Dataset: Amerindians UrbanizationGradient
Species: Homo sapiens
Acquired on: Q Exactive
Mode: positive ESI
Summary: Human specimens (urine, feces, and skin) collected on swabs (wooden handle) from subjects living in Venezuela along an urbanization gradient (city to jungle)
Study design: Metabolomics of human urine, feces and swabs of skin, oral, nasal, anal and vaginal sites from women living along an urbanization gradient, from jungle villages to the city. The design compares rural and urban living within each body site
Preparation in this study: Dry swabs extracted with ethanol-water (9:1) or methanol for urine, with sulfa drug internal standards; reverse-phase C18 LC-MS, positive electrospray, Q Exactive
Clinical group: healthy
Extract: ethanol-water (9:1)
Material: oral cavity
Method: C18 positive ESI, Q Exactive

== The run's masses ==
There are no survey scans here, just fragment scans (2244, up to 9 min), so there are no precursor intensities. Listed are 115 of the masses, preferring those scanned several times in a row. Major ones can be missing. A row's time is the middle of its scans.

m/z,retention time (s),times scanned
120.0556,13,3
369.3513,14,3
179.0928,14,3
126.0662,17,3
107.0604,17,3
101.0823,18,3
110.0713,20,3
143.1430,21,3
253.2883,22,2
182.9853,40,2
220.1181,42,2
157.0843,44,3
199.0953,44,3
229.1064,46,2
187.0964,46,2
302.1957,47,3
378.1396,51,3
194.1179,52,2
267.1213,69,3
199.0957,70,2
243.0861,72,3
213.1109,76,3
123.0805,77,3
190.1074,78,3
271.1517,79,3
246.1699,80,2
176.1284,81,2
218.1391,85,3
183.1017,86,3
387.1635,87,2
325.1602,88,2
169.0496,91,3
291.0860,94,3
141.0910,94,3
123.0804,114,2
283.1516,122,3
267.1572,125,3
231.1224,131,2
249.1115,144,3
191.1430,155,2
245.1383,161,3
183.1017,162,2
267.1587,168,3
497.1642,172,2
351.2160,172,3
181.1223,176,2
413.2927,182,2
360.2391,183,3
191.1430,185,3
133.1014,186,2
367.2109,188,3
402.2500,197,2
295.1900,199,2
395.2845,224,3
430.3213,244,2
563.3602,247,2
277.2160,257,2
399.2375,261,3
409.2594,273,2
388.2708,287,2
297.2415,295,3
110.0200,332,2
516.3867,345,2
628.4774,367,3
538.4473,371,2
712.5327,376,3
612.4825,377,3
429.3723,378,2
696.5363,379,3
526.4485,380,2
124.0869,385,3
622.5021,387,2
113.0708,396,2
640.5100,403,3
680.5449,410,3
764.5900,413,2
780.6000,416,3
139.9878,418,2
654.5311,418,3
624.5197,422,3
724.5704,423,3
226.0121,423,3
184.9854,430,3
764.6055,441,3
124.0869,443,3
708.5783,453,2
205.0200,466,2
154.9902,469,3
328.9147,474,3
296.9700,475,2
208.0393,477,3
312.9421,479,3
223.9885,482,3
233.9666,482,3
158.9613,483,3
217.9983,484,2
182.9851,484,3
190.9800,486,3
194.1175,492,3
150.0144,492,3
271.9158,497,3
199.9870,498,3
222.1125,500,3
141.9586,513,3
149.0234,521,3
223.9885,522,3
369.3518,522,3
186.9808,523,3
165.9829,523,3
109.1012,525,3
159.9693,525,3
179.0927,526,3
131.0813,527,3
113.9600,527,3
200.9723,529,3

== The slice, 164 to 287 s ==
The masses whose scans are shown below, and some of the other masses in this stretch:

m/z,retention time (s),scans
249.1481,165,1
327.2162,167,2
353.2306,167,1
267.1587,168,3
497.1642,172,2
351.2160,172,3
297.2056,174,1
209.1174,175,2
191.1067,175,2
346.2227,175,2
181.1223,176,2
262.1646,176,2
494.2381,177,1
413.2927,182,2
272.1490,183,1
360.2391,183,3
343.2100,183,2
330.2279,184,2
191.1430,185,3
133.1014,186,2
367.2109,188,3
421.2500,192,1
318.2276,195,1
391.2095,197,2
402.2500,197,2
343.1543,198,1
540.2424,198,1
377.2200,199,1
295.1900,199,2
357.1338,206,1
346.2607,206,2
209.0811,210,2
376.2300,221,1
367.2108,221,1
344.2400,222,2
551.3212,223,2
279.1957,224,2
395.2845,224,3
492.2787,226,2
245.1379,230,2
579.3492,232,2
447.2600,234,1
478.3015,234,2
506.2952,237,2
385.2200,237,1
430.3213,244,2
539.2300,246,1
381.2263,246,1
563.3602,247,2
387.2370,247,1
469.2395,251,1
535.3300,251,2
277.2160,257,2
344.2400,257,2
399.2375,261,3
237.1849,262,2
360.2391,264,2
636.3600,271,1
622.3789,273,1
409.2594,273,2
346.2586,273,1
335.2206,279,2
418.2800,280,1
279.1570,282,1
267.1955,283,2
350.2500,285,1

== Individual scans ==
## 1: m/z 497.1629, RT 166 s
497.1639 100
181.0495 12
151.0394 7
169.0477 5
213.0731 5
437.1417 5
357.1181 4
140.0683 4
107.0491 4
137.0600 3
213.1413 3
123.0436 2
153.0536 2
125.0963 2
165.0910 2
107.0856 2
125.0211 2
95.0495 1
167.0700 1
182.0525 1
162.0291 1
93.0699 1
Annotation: C21H30NaO12+; most likely C21H30O12 as [M+Na]+. No structure assigned.
Peaks:
  93.0699 = C7H9+
  95.0495 = C6H7O+
  107.0491 = C7H7O+
  107.0856 = C8H11+
  123.0436 = C7H7O2+
  125.0211 = C4H6NaO3+
  137.0600 = C8H9O2+
  151.0394 = C8H7O3+
  165.0910 = C10H13O2+
  167.0700 = C9H11O3+
  169.0477 = C6H10NaO4+
  181.0495 = C9H9O4+
  213.0731 = C8H14NaO5+
  357.1181 = C16H21O9+
  437.1417 = C19H26NaO10+ (loss of C2H4O2)
  497.1639 = C21H30NaO12+ (precursor)

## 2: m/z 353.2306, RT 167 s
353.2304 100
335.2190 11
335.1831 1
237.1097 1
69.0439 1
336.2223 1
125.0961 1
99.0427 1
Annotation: C18H34NaO5+; most likely C18H34O5 as [M+Na]+. No structure assigned.
Peaks:
  237.1097 = C11H18NaO4+
  335.2190 = C18H32NaO4+ (loss of H2O)
  353.2304 = C18H34NaO5+ (precursor)

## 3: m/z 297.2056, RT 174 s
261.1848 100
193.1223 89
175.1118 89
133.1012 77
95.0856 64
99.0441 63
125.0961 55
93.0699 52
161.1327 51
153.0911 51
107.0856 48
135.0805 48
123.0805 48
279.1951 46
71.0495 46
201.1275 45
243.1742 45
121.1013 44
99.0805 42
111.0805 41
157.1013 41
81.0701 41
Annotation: Ion formula C17H29O4+; adduct and structure open.
Peaks:
  71.0495 = C4H7O+
  81.0701 = C6H9+
  93.0699 = C7H9+
  95.0856 = C7H11+
  99.0441 = C5H7O2+
  99.0805 = C6H11O+
  107.0856 = C8H11+
  111.0805 = C7H11O+
  153.0911 = C9H13O2+
  157.1013 = C12H13+
  161.1327 = C12H17+
  193.1223 = C12H17O2+
  201.1275 = C14H17O+
  243.1742 = C17H23O+ (loss of 3 H2O)
  261.1848 = C17H25O2+ (loss of 2 H2O)
  279.1951 = C17H27O3+ (loss of H2O)

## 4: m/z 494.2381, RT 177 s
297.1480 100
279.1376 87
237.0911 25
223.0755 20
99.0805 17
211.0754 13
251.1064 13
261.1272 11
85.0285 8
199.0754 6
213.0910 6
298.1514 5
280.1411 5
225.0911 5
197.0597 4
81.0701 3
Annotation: C25H36NO9+; most likely C25H32O9 as [M+NH4]+. No structure assigned.
Peaks:
  85.0285 = C4H5O2+
  99.0805 = C6H11O+
  199.0754 = C13H11O2+
  211.0754 = C14H11O2+
  213.0910 = C14H13O2+
  223.0755 = C15H11O2+
  225.0911 = C15H13O2+
  237.0911 = C16H13O2+
  251.1064 = C17H15O2+
  261.1272 = C19H17O+
  297.1480 = C19H21O3+

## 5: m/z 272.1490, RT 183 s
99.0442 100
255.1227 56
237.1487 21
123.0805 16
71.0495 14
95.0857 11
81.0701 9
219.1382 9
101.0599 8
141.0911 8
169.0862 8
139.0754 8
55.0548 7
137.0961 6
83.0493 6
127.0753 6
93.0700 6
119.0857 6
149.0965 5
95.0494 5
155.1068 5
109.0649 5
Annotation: Best ion formula, uncertain: C13H22NO5+.
Peaks:
  55.0548 = C4H7+
  71.0495 = C4H7O+
  81.0701 = C6H9+
  83.0493 = C5H7O+
  93.0700 = C7H9+
  95.0494 = C6H7O+
  95.0857 = C7H11+
  99.0442 = C5H7O2+
  101.0599 = C5H9O2+
  109.0649 = C7H9O+
  119.0857 = C9H11+
  127.0753 = C7H11O2+
  137.0961 = C9H13O+
  139.0754 = C8H11O2+
  141.0911 = C8H13O2+
  155.1068 = C9H15O2+
  169.0862 = C9H13O3+
  255.1227 = C13H19O5+ (loss of NH3)

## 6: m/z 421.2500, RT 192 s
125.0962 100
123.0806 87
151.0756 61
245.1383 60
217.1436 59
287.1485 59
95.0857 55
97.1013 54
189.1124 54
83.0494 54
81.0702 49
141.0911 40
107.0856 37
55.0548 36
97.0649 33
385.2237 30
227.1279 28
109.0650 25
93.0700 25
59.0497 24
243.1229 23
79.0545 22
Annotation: Low-mass fragments fit 109.0650 C7H9O+, 107.0856 C8H11+, 97.1013 C7H13+, 97.0649 C6H9O+, 95.0857 C7H11+, 93.0700 C7H9+, 83.0494 C5H7O+, 81.0702 C6H9+, 79.0545 C6H7+, 59.0497 C3H7O+, 55.0548 C4H7+.

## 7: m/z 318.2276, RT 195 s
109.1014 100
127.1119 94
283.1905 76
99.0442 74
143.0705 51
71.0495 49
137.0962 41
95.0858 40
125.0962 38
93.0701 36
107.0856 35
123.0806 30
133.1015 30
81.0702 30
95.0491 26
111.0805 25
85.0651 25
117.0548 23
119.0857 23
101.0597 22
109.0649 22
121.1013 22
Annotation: C16H32NO5+; most likely C16H28O5 as [M+NH4]+. No structure assigned.
Peaks:
  71.0495 = C4H7O+
  81.0702 = C6H9+
  85.0651 = C5H9O+
  93.0701 = C7H9+
  95.0491 = C6H7O+
  95.0858 = C7H11+
  99.0442 = C5H7O2+
  101.0597 = C5H9O2+
  107.0856 = C8H11+
  109.0649 = C7H9O+
  109.1014 = C8H13+
  111.0805 = C7H11O+
  117.0548 = C5H9O3+
  119.0857 = C9H11+
  127.1119 = C8H15O+
  137.0962 = C9H13O+
  143.0705 = C7H11O3+
  283.1905 = C16H27O4+ (loss of H2O + NH3)

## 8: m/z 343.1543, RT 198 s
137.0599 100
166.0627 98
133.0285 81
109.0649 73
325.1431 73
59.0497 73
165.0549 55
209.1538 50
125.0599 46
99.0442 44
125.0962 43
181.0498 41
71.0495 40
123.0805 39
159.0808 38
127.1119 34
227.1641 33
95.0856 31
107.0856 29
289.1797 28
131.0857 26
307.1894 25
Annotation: Ion formula C20H23O5+; adduct and structure open.
Peaks:
  59.0497 = C3H7O+
  71.0495 = C4H7O+
  95.0856 = C7H11+
  99.0442 = C5H7O2+
  107.0856 = C8H11+
  109.0649 = C7H9O+
  125.0599 = C7H9O2+
  127.1119 = C8H15O+
  131.0857 = C10H11+
  133.0285 = C8H5O2+
  137.0599 = C8H9O2+
  159.0808 = C11H11O+
  165.0549 = C9H9O3+
  166.0627 = C9H10O3+•
  181.0498 = C9H9O4+
  325.1431 = C20H21O4+ (loss of H2O)

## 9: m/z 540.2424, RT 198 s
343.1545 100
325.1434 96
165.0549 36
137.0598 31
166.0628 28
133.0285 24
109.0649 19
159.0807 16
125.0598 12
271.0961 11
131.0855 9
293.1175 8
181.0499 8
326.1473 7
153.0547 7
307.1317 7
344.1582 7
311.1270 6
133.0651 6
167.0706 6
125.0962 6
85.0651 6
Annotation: C26H38NO11+; most likely C26H34O11 as [M+NH4]+. No structure assigned.
Peaks:
  85.0651 = C5H9O+
  109.0649 = C7H9O+
  125.0598 = C7H9O2+
  131.0855 = C10H11+
  133.0285 = C8H5O2+
  133.0651 = C9H9O+
  137.0598 = C8H9O2+
  153.0547 = C8H9O3+
  159.0807 = C11H11O+
  165.0549 = C9H9O3+
  166.0628 = C9H10O3+•
  167.0706 = C9H11O3+
  181.0499 = C9H9O4+
  271.0961 = C16H15O4+
  293.1175 = C19H17O3+
  343.1545 = C20H23O5+

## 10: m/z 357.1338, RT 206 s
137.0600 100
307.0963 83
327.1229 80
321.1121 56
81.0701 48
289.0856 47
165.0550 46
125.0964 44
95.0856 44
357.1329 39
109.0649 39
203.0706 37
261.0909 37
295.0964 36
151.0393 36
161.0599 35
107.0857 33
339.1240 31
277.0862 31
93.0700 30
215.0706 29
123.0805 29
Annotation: Best ion formula, uncertain: C20H21O6+.
Peaks:
  81.0701 = C6H9+
  93.0700 = C7H9+
  95.0856 = C7H11+
  107.0857 = C8H11+
  109.0649 = C7H9O+
  137.0600 = C8H9O2+
  151.0393 = C8H7O3+
  161.0599 = C10H9O2+
  165.0550 = C9H9O3+
  203.0706 = C12H11O3+
  215.0706 = C13H11O3+
  261.0909 = C18H13O2+
  277.0862 = C18H13O3+
  289.0856 = C19H13O3+
  295.0964 = C18H15O4+ (loss of C2H6O2)
  307.0963 = C19H15O4+
  321.1121 = C20H17O4+ (loss of 2 H2O)
  327.1229 = C19H19O5+ (loss of CH2O)
  339.1240 = C20H19O5+ (loss of H2O)
  357.1329 = C20H21O6+ (precursor)

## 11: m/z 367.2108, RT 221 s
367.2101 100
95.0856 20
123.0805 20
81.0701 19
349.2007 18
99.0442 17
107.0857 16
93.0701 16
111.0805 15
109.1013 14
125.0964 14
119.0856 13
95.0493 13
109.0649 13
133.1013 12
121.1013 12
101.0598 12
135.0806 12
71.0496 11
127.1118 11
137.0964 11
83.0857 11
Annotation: Best ion formula, uncertain: C20H31O6+.
Peaks:
  71.0496 = C4H7O+
  81.0701 = C6H9+
  83.0857 = C6H11+
  93.0701 = C7H9+
  95.0493 = C6H7O+
  95.0856 = C7H11+
  99.0442 = C5H7O2+
  101.0598 = C5H9O2+
  107.0857 = C8H11+
  109.0649 = C7H9O+
  109.1013 = C8H13+
  111.0805 = C7H11O+
  119.0856 = C9H11+
  127.1118 = C8H15O+
  137.0964 = C9H13O+
  349.2007 = C20H29O5+ (loss of H2O)
  367.2101 = C20H31O6+ (precursor)

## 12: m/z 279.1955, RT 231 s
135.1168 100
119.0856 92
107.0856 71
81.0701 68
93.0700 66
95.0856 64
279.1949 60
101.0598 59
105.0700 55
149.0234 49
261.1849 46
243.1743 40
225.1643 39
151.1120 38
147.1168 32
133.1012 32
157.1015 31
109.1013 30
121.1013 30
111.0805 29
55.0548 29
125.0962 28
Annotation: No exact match. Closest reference: FA 18:4 ([M+H]+ 277.2162), shifted by +1.9793 (+O -CH2). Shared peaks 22, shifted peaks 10. So [M+H]+ of C17H26O3. The link is tentative.
Peaks:
  55.0548 = C4H7+
  81.0701 = C6H9+
  93.0700 = C7H9+
  95.0856 = C7H11+
  101.0598 = C5H9O2+
  105.0700 = C8H9+
  107.0856 = C8H11+
  109.1013 = C8H13+
  111.0805 = C7H11O+
  119.0856 = C9H11+
  135.1168 = C10H15+
  147.1168 = C11H15+
  151.1120 = C10H15O+
  261.1849 = C17H25O2+ (loss of H2O)
  279.1949 = C17H27O3+ (precursor)

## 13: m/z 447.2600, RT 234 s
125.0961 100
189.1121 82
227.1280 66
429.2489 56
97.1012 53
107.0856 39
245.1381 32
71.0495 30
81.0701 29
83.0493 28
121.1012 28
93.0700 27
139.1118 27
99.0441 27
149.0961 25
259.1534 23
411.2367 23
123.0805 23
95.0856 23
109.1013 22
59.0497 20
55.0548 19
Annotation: C22H39O9+; most likely C22H38O9 as [M+H]+. No structure assigned.
Peaks:
  55.0548 = C4H7+
  59.0497 = C3H7O+
  71.0495 = C4H7O+
  81.0701 = C6H9+
  83.0493 = C5H7O+
  93.0700 = C7H9+
  95.0856 = C7H11+
  97.1012 = C7H13+
  99.0441 = C5H7O2+
  107.0856 = C8H11+
  109.1013 = C8H13+
  139.1118 = C9H15O+
  189.1121 = C9H17O4+
  227.1280 = C12H19O4+
  245.1381 = C12H21O5+
  259.1534 = C13H23O5+
  411.2367 = C22H35O7+ (loss of 2 H2O)
  429.2489 = C22H37O8+ (loss of H2O)

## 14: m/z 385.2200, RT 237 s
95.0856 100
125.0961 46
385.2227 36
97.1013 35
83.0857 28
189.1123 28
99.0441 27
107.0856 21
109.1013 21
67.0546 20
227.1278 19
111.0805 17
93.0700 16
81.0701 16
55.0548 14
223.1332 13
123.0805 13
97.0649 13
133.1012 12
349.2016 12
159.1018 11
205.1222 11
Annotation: Ion formula C20H33O7+; adduct and structure open. Another ion of the same compound would help confirm this.
Peaks:
  55.0548 = C4H7+
  67.0546 = C5H7+
  81.0701 = C6H9+
  83.0857 = C6H11+
  93.0700 = C7H9+
  95.0856 = C7H11+
  97.0649 = C6H9O+
  97.1013 = C7H13+
  99.0441 = C5H7O2+
  107.0856 = C8H11+
  109.1013 = C8H13+
  111.0805 = C7H11O+
  159.1018 = C8H15O3+
  189.1123 = C9H17O4+
  205.1222 = C13H17O2+
  223.1332 = C13H19O3+
  227.1278 = C12H19O4+
  349.2016 = C20H29O5+ (loss of 2 H2O)
  385.2227 = C20H33O7+ (precursor)

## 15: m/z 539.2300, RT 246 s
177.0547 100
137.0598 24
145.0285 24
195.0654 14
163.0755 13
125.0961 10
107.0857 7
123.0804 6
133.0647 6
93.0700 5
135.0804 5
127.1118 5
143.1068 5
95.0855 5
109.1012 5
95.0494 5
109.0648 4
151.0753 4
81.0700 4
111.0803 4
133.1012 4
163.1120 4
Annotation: [M+H]+ of C30H34O9; best candidate, uncertain: Hanultarin, COc1cc(C=CC(=O)OCC(Cc2ccc(O)c(OC)c2)C(CO)Cc2ccc(O)c(OC)c2)ccc1O. Likely class: Dibenzylbutane lignans.
Peaks:
  81.0700 = C6H9+
  93.0700 = C7H9+
  95.0494 = C6H7O+
  95.0855 = C7H11+
  107.0857 = C8H11+
  109.0648 = C7H9O+
  109.1012 = C8H13+
  127.1118 = C8H15O+
  133.0647 = C9H9O+
  137.0598 = C8H9O2+
  143.1068 = C8H15O2+
  145.0285 = C9H5O2+
  151.0753 = C9H11O2+
  163.0755 = C10H11O2+
  177.0547 = C10H9O3+
  195.0654 = C10H11O4+
Structure candidates for C30H34O9 [M+H]+, most likely first:
  Hanultarin, COc1cc(C=CC(=O)OCC(Cc2ccc(O)c(OC)c2)C(CO)Cc2ccc(O)c(OC)c2)ccc1O, p=0.70
  other, p=0.30

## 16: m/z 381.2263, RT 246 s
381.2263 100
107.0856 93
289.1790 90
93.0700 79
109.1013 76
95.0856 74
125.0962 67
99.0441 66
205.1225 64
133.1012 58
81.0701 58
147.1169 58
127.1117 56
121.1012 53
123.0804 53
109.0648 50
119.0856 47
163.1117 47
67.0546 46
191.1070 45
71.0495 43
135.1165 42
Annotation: Best ion formula, uncertain: C21H33O6+.
Peaks:
  67.0546 = C5H7+
  71.0495 = C4H7O+
  81.0701 = C6H9+
  93.0700 = C7H9+
  95.0856 = C7H11+
  99.0441 = C5H7O2+
  107.0856 = C8H11+
  109.0648 = C7H9O+
  109.1013 = C8H13+
  119.0856 = C9H11+
  127.1117 = C8H15O+
  135.1165 = C10H15+
  147.1169 = C11H15+
  163.1117 = C11H15O+
  191.1070 = C12H15O2+
  205.1225 = C13H17O2+
  289.1790 = C18H25O3+ (loss of C3H8O3)
  381.2263 = C21H33O6+ (precursor)

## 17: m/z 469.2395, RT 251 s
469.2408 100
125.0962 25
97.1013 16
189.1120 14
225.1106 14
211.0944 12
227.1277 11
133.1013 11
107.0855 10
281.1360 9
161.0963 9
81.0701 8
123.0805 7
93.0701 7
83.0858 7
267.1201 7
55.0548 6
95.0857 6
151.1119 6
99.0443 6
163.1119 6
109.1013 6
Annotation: C22H38NaO9+; most likely C22H38O9 as [M+Na]+. No structure assigned.
Peaks:
  55.0548 = C4H7+
  81.0701 = C6H9+
  83.0858 = C6H11+
  93.0701 = C7H9+
  95.0857 = C7H11+
  97.1013 = C7H13+
  99.0443 = C5H7O2+
  107.0855 = C8H11+
  109.1013 = C8H13+
  151.1119 = C10H15O+
  161.0963 = C11H13O+
  163.1119 = C11H15O+
  189.1120 = C9H17O4+
  211.0944 = C9H16NaO4+
  225.1106 = C10H18NaO4+
  227.1277 = C12H19O4+
  267.1201 = C12H20NaO5+
  281.1360 = C13H22NaO5+
  469.2408 = C22H38NaO9+ (precursor)

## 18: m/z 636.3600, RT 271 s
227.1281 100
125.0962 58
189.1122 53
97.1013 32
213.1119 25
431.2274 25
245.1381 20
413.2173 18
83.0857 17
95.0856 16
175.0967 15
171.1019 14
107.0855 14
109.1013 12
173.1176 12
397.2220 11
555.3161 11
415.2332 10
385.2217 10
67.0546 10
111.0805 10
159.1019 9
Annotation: C30H54NO13+; most likely C30H50O13 as [M+NH4]+. No structure assigned.
Peaks:
  67.0546 = C5H7+
  83.0857 = C6H11+
  95.0856 = C7H11+
  97.1013 = C7H13+
  107.0855 = C8H11+
  109.1013 = C8H13+
  111.0805 = C7H11O+
  159.1019 = C8H15O3+
  171.1019 = C9H15O3+
  173.1176 = C9H17O3+
  175.0967 = C8H15O4+
  189.1122 = C9H17O4+
  213.1119 = C11H17O4+
  227.1281 = C12H19O4+
  245.1381 = C12H21O5+
  385.2217 = C20H33O7+
  397.2220 = C21H33O7+
  413.2173 = C21H33O8+
  415.2332 = C21H35O8+
  431.2274 = C21H35O9+
  555.3161 = C29H47O10+

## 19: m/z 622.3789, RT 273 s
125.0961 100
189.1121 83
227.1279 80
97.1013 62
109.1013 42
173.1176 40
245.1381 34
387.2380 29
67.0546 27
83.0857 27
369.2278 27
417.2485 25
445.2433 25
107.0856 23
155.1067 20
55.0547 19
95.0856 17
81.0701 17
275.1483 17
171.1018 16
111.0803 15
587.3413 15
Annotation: C30H56NO12+; most likely C30H52O12 as [M+NH4]+. No structure assigned.
Peaks:
  55.0547 = C4H7+
  67.0546 = C5H7+
  81.0701 = C6H9+
  83.0857 = C6H11+
  95.0856 = C7H11+
  97.1013 = C7H13+
  107.0856 = C8H11+
  109.1013 = C8H13+
  111.0803 = C7H11O+
  155.1067 = C9H15O2+
  171.1018 = C9H15O3+
  173.1176 = C9H17O3+
  189.1121 = C9H17O4+
  227.1279 = C12H19O4+
  245.1381 = C12H21O5+
  275.1483 = C13H23O6+
  369.2278 = C20H33O6+
  387.2380 = C20H35O7+
  417.2485 = C21H37O8+
  445.2433 = C22H37O9+
  587.3413 = C30H51O11+ (loss of H2O + NH3)

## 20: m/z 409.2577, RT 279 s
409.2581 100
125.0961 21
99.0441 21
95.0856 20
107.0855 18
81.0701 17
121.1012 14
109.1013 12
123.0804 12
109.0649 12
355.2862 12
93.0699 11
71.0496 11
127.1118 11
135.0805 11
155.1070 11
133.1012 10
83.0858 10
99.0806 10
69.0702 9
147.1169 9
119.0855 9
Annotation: Ion formula C21H38NaO6+; adduct and structure open. Another ion of the same compound would help confirm this.
Peaks:
  69.0702 = C5H9+
  71.0496 = C4H7O+
  81.0701 = C6H9+
  83.0858 = C6H11+
  93.0699 = C7H9+
  95.0856 = C7H11+
  99.0441 = C5H7O2+
  99.0806 = C6H11O+
  107.0855 = C8H11+
  109.0649 = C7H9O+
  109.1013 = C8H13+
  119.0855 = C9H11+
  127.1118 = C8H15O+
  147.1169 = C11H15+
  155.1070 = C9H15O2+
  409.2581 = C21H38NaO6+ (precursor)

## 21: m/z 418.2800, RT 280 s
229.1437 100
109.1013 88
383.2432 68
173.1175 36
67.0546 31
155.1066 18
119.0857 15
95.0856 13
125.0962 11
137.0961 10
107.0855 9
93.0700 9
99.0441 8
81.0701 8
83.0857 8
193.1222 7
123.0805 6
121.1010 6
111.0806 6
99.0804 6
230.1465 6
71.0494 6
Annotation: Best ion formula, uncertain: C21H40NO7+.
Peaks:
  67.0546 = C5H7+
  71.0494 = C4H7O+
  81.0701 = C6H9+
  83.0857 = C6H11+
  93.0700 = C7H9+
  95.0856 = C7H11+
  99.0441 = C5H7O2+
  99.0804 = C6H11O+
  107.0855 = C8H11+
  109.1013 = C8H13+
  111.0806 = C7H11O+
  119.0857 = C9H11+
  137.0961 = C9H13O+
  155.1066 = C9H15O2+
  173.1175 = C9H17O3+
  193.1222 = C12H17O2+
  229.1437 = C12H21O4+
  383.2432 = C21H35O6+ (loss of H2O + NH3)

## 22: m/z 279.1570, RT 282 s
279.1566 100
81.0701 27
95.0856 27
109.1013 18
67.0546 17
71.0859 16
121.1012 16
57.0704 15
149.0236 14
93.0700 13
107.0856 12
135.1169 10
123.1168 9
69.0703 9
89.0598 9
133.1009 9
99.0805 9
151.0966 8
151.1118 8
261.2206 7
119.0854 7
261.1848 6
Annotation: C14H24NaO4+; most likely C14H24O4 as [M+Na]+. No structure assigned. Another ion of the same compound would help confirm this.
Peaks:
  57.0704 = C4H9+
  67.0546 = C5H7+
  69.0703 = C5H9+
  71.0859 = C5H11+
  81.0701 = C6H9+
  93.0700 = C7H9+
  95.0856 = C7H11+
  99.0805 = C6H11O+
  107.0856 = C8H11+
  109.1013 = C8H13+
  119.0854 = C9H11+
  123.1168 = C9H15+
  135.1169 = C10H15+
  151.0966 = C6H15O4+
  151.1118 = C10H15O+
  279.1566 = C14H24NaO4+ (precursor)

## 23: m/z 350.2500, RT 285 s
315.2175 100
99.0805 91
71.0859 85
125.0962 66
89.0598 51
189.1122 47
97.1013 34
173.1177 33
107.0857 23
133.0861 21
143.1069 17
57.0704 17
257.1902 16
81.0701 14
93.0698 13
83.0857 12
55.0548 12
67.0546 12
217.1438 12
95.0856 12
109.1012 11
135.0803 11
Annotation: Low-mass fragments fit 143.1069 C8H15O2+, 109.1012 C8H13+, 107.0857 C8H11+, 97.1013 C7H13+, 95.0856 C7H11+, 93.0698 C7H9+, 89.0598 C4H9O2+, 83.0857 C6H11+, 81.0701 C6H9+, 71.0859 C5H11+, 67.0546 C5H7+, 57.0704 C4H9+, 55.0548 C4H7+.

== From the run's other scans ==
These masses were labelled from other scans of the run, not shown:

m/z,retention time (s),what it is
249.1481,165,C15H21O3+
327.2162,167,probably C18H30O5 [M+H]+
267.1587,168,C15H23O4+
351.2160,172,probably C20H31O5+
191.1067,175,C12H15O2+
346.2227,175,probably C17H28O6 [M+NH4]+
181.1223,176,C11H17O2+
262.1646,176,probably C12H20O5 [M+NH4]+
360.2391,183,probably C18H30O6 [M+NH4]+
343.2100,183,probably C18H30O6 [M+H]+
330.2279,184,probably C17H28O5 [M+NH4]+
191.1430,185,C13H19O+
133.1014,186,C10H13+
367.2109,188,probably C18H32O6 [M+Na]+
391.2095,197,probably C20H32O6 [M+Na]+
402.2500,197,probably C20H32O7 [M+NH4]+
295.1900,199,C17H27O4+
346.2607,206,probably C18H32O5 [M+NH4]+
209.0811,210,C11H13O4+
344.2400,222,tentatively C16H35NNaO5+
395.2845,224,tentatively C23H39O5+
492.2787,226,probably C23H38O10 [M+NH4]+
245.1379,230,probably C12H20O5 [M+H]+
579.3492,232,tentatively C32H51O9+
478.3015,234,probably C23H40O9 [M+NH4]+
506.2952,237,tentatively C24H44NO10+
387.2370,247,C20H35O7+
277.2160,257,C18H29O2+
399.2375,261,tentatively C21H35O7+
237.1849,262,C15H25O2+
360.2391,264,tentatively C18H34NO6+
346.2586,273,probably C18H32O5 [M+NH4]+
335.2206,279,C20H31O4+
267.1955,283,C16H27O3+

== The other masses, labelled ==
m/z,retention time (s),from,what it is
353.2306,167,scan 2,probably C18H34O5 [M+Na]+
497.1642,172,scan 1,probably C21H30O12 [M+Na]+
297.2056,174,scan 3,C17H29O4+
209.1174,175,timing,probably [M+H-2H2O]+ of the molecule that gives 262.1646 (C12H20O5)
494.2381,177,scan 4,probably C25H32O9 [M+NH4]+
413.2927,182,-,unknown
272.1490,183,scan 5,tentatively C13H22NO5+
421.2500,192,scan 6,unknown
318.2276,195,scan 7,probably C16H28O5 [M+NH4]+
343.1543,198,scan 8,C20H23O5+
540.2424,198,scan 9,probably C26H34O11 [M+NH4]+
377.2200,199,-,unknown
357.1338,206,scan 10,tentatively C20H21O6+
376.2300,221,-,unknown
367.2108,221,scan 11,tentatively C20H31O6+
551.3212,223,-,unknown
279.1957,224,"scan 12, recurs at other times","probably C17H26O3 [M+H]+ (perhaps background, or a peak's tail)"
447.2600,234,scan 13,probably C22H38O9 [M+H]+
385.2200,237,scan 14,probably C20H33O7+
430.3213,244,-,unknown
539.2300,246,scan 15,"tentatively Hanultarin, C30H34O9 [M+H]+"
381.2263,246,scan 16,tentatively C21H33O6+
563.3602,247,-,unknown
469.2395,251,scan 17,probably C22H38O9 [M+Na]+
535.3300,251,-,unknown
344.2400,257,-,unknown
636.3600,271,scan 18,probably C30H50O13 [M+NH4]+
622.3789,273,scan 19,probably C30H52O12 [M+NH4]+
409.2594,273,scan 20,probably C21H38NaO6+
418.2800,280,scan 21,tentatively C21H40NO7+
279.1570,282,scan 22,probably C14H24O4 [M+Na]+
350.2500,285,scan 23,unknown

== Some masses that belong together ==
- At 176 s, 2 masses probably come from one molecule, C12H20O5: 262.1646 [M+NH4]+ and 209.1174 [M+H-2H2O]+.